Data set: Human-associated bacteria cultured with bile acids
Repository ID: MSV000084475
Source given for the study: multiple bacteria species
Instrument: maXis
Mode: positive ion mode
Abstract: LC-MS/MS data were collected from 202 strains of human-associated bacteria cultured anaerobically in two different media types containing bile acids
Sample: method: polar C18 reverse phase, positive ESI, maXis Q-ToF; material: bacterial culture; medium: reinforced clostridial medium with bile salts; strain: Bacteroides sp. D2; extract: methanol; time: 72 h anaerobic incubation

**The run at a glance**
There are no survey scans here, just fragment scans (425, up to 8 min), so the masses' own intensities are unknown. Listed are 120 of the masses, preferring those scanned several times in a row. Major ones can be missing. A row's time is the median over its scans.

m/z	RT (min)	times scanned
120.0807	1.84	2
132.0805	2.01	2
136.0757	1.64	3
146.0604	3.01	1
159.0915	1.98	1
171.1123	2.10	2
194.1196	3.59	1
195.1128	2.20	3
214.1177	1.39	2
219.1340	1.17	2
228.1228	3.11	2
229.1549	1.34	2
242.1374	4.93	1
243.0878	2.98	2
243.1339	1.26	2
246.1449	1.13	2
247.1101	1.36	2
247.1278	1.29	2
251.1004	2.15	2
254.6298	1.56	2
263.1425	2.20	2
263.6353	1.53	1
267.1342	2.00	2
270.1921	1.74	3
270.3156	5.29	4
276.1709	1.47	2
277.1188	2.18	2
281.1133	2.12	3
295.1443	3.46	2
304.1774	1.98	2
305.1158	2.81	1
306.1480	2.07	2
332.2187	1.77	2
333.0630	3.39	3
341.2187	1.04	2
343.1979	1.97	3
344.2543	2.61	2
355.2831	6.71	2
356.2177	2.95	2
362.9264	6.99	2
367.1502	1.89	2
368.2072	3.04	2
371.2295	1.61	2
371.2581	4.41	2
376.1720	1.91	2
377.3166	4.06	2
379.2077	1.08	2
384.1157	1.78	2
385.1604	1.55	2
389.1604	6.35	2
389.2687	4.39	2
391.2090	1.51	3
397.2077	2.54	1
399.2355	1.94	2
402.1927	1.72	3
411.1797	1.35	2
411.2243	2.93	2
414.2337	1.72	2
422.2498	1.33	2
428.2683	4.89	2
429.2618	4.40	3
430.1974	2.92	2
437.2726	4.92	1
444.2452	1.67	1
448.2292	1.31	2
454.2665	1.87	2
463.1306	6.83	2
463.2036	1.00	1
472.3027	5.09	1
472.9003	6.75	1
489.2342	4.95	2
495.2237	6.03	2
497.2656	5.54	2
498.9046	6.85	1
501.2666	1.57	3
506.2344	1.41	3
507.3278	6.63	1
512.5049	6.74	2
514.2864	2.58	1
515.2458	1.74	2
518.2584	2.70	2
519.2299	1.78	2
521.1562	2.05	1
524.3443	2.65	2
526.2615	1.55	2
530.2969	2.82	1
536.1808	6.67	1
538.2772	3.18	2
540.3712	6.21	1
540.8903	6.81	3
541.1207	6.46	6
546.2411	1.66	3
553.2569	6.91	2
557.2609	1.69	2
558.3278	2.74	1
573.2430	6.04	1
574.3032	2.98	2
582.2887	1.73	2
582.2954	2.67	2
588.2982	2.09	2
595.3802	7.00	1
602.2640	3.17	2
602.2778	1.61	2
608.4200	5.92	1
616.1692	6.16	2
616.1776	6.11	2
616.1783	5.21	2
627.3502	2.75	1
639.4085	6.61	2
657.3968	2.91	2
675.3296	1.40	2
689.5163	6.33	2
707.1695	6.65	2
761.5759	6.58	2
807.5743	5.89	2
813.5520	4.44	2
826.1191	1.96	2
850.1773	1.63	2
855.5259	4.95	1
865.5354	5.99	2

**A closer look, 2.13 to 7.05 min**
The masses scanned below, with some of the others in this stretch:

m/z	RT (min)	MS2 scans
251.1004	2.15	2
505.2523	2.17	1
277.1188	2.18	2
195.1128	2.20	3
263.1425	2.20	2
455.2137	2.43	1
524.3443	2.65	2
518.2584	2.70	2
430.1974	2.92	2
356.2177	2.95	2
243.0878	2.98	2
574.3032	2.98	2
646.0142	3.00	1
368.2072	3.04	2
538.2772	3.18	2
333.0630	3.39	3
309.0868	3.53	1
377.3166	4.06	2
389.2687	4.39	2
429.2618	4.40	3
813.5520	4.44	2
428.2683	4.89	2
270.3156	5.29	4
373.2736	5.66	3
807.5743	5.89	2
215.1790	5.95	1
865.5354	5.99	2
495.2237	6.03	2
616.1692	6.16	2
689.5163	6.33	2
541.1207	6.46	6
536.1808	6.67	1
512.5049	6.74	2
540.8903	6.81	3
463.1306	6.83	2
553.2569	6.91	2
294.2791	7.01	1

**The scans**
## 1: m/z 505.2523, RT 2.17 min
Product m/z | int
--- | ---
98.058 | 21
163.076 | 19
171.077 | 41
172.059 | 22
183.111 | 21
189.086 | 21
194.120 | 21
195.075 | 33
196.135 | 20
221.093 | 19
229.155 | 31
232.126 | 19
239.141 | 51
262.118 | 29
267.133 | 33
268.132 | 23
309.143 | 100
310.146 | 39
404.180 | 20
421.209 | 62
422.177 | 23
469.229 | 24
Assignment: Best ion formula, uncertain: C21H37N4O10+. A better scan would help confirm this. Confidence 0.71.
Peak formulas, by exact mass:
163.076 = C10H11O2+
171.077 = C7H11N2O3+
172.059 = C5H8N4O3+•
189.086 = C7H13N2O4+
221.093 = C11H13N2O3+
229.155 = C11H21N2O3+
239.141 = C15H17N3+•
262.118 = C13H16N3O3+
267.133 = C13H19N2O4+
268.132 = C17H18NO2+
309.143 = C15H21N2O5+
404.180 = C20H26N3O6+
422.177 = C16H28N3O10+ (loss of C5H9N)
469.229 = C21H33N4O8+ (loss of 2 H2O)

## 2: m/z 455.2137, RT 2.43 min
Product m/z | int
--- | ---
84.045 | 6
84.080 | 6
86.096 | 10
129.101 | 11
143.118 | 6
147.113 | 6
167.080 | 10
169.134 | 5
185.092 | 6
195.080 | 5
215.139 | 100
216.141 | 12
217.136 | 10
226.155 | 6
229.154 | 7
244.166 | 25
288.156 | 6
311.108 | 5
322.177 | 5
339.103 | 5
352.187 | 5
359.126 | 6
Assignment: Best ion formula, uncertain: C20H31N4O8+. Confidence 0.84.
Peak formulas, by exact mass:
84.045 = C4H6NO+
84.080 = C5H10N+
86.096 = C5H12N+
129.101 = C6H13N2O+
143.118 = C7H15N2O+
147.113 = C6H15N2O2+
169.134 = C9H17N2O+
185.092 = C8H13N2O3+
195.080 = C14H11O+
215.139 = C10H19N2O3+
226.155 = C11H20N3O2+
229.154 = C11H21N2O3+
244.166 = C11H22N3O3+
288.156 = C12H22N3O5+
322.177 = C16H24N3O4+
352.187 = C17H26N3O5+

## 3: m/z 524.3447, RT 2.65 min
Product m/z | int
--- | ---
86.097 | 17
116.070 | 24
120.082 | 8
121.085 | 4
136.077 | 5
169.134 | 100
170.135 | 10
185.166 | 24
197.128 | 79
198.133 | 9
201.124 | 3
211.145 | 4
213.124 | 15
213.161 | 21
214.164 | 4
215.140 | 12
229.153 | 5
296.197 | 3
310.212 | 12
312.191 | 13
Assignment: C26H46N5O6+; most likely C26H45N5O6 as [M+H]+. No structure assigned. Confidence 0.97. Class: Polypeptides.
Structure candidates for C26H45N5O6 [M+H]+, most likely first:
CC(C)CC(NC(=O)C(N)C(C)C)C(=O)N1CCCC1C(=O)NC(C(=O)N1CCCC1C(=O)O)C(C)C (0.45)
CCC(C)C(NC(=O)C(N)C(C)C)C(=O)N1CCCC1C(=O)NC(C(=O)N1CCCC1C(=O)O)C(C)C (in silico) (0.05)
other (0.50)
Peak formulas, by exact mass:
86.097 = C5H12N+
116.070 = C5H10NO2+
120.082 = C8H10N+
136.077 = C8H10NO+
169.134 = C9H17N2O+
185.166 = C10H21N2O+
197.128 = C10H17N2O2+
213.124 = C10H17N2O3+
213.161 = C11H21N2O2+
215.140 = C10H19N2O3+
310.212 = C16H28N3O3+
312.191 = C15H26N3O4+

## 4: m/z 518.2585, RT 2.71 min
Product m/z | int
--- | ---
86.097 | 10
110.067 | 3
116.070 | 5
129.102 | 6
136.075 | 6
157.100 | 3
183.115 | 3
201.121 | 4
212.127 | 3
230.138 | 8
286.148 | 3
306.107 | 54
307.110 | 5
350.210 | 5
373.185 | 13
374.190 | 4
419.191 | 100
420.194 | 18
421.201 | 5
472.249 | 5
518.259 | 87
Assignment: C23H37N5NaO7+; most likely C23H37N5O7 as [M+Na]+. No structure assigned. Confidence 0.96.
Peak formulas, by exact mass:
86.097 = C5H12N+
116.070 = C5H10NO2+
129.102 = C6H13N2O+
136.075 = C8H10NO+
350.210 = C21H29NNaO2+
518.259 = precursor

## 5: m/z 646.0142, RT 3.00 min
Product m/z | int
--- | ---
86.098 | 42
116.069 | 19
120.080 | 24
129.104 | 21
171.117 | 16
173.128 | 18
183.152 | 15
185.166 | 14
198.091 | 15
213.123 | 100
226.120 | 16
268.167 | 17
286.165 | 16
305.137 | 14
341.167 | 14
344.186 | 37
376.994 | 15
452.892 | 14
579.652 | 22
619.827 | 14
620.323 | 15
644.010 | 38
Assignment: Small ions: 171.117 C13H15+, 120.080 C8H10N+.

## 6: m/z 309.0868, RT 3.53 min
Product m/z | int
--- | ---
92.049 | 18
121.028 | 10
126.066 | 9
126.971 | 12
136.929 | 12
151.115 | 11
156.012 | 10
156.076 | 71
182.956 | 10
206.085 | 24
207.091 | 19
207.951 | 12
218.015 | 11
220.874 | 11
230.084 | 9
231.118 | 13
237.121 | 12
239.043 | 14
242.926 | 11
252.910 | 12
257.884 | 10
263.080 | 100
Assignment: C17H13N2O4+; most likely C17H12N2O4 as [M+H]+. No structure assigned. Some main peaks are unassigned, so the spectrum may be mixed.

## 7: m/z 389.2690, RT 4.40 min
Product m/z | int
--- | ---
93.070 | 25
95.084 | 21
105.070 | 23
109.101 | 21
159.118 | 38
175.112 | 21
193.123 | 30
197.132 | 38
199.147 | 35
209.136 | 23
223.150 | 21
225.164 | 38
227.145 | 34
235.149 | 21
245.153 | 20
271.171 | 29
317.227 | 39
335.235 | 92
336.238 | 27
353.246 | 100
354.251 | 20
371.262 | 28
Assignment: Ion formula C24H37O4+; adduct and structure open. Confidence 1.00. Class: Steroids and steroid derivatives.
Peak formulas, by exact mass:
93.070 = C7H9+
105.070 = C8H9+
109.101 = C8H13+
159.118 = C12H15+
175.112 = C12H15O+
193.123 = C12H17O2+
197.132 = C15H17+
199.147 = C15H19+
225.164 = C17H21+
245.153 = C16H21O2+
317.227 = C24H29+
335.235 = C24H31O+ (loss of 3 H2O)
353.246 = C24H33O2+ (loss of 2 H2O)

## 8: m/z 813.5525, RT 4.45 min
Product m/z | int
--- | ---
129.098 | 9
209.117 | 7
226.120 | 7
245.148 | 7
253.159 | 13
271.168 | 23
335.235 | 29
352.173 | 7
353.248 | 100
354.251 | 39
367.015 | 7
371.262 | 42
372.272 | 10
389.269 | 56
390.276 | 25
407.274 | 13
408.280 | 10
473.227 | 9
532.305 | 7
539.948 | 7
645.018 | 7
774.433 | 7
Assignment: Ion formula C48H77O10+; adduct and structure open. Confidence 0.91.
Peak formulas, by exact mass:
209.117 = C12H17O3+
253.159 = C18H21O+
271.168 = C18H23O2+
335.235 = C24H31O+
353.248 = C24H33O2+
389.269 = C24H37O4+
390.276 = C24H38O4+•
407.274 = C31H35+

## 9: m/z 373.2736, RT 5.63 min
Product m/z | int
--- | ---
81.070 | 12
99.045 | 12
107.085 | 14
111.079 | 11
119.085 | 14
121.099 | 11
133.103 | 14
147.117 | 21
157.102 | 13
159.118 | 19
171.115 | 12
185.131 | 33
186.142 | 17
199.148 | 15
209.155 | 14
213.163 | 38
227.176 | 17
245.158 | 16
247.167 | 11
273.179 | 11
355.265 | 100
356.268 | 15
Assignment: Ion formula C24H37O3+; adduct and structure open. Confidence 1.00. Class: Steroids and steroid derivatives.
Peak formulas, by exact mass:
81.070 = C6H9+
107.085 = C8H11+
119.085 = C9H11+
147.117 = C11H15+
157.102 = C12H13+
199.148 = C15H19+
213.163 = C16H21+
355.265 = C24H35O2+ (loss of H2O)

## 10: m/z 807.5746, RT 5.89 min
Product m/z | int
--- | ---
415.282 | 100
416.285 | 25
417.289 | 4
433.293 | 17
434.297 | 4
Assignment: Ion formula C48H80NaO8+; adduct and structure open. Confidence 1.00. Class: Steroids and steroid derivatives.

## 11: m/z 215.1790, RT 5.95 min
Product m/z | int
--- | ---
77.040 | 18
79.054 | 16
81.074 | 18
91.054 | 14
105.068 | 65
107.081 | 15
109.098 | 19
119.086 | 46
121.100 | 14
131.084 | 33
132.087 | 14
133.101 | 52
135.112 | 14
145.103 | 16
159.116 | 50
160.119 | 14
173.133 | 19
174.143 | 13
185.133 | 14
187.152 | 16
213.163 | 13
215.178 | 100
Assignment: Ion formula C16H23+; adduct and structure open. A better scan would help confirm this.

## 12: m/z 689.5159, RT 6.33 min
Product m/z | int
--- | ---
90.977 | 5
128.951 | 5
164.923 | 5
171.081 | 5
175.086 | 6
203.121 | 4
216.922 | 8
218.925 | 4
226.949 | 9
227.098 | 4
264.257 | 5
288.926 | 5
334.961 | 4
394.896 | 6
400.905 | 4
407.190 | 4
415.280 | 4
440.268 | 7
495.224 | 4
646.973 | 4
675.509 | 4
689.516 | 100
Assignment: Likely inorganic or metal-containing ion. Confidence 0.65.

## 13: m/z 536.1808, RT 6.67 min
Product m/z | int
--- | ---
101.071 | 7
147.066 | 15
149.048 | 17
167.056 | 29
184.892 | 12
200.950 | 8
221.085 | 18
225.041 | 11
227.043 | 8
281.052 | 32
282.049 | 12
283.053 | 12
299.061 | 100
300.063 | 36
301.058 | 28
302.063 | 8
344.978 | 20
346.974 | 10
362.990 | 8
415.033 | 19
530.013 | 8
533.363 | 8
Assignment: Small ions: 101.071 C4H9N2O+.

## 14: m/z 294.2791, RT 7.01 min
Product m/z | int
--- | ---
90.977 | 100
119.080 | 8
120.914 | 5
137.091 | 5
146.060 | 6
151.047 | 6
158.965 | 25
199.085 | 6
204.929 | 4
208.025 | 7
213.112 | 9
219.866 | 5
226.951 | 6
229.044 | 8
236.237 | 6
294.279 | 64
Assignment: Ion formula C19H36NO+; adduct and structure open. A better scan would help confirm this. Some main peaks are unassigned, so the spectrum may be mixed.

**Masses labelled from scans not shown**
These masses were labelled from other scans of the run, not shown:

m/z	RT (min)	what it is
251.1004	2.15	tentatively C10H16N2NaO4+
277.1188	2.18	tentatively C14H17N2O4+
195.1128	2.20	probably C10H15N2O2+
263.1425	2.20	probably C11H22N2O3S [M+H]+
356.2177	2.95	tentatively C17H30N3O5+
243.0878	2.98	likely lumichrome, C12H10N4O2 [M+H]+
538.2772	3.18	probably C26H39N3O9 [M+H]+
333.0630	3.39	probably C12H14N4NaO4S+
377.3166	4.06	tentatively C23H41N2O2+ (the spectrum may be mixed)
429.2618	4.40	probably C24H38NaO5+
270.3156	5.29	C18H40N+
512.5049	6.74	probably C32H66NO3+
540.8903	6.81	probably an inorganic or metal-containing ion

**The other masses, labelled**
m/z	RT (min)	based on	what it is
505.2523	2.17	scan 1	tentatively C21H37N4O10+
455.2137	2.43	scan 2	tentatively C20H31N4O8+
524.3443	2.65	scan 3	probably C26H45N5O6 [M+H]+
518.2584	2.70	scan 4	probably C23H37N5O7 [M+Na]+
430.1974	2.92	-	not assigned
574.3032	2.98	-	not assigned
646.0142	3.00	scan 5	not assigned
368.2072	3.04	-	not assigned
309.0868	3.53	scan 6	probably C17H12N2O4 [M+H]+ (the spectrum may be mixed)
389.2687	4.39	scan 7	C24H37O4+
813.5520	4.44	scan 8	C48H77O10+
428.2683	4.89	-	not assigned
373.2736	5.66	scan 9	C24H37O3+
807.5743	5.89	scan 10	C48H80NaO8+
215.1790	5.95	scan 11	probably C16H23+
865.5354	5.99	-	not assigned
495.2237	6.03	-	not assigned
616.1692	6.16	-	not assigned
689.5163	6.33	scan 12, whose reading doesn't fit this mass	not assigned
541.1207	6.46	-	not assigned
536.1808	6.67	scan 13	not assigned
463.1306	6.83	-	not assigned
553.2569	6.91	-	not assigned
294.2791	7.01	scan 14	probably C19H36NO+ (the spectrum may be mixed)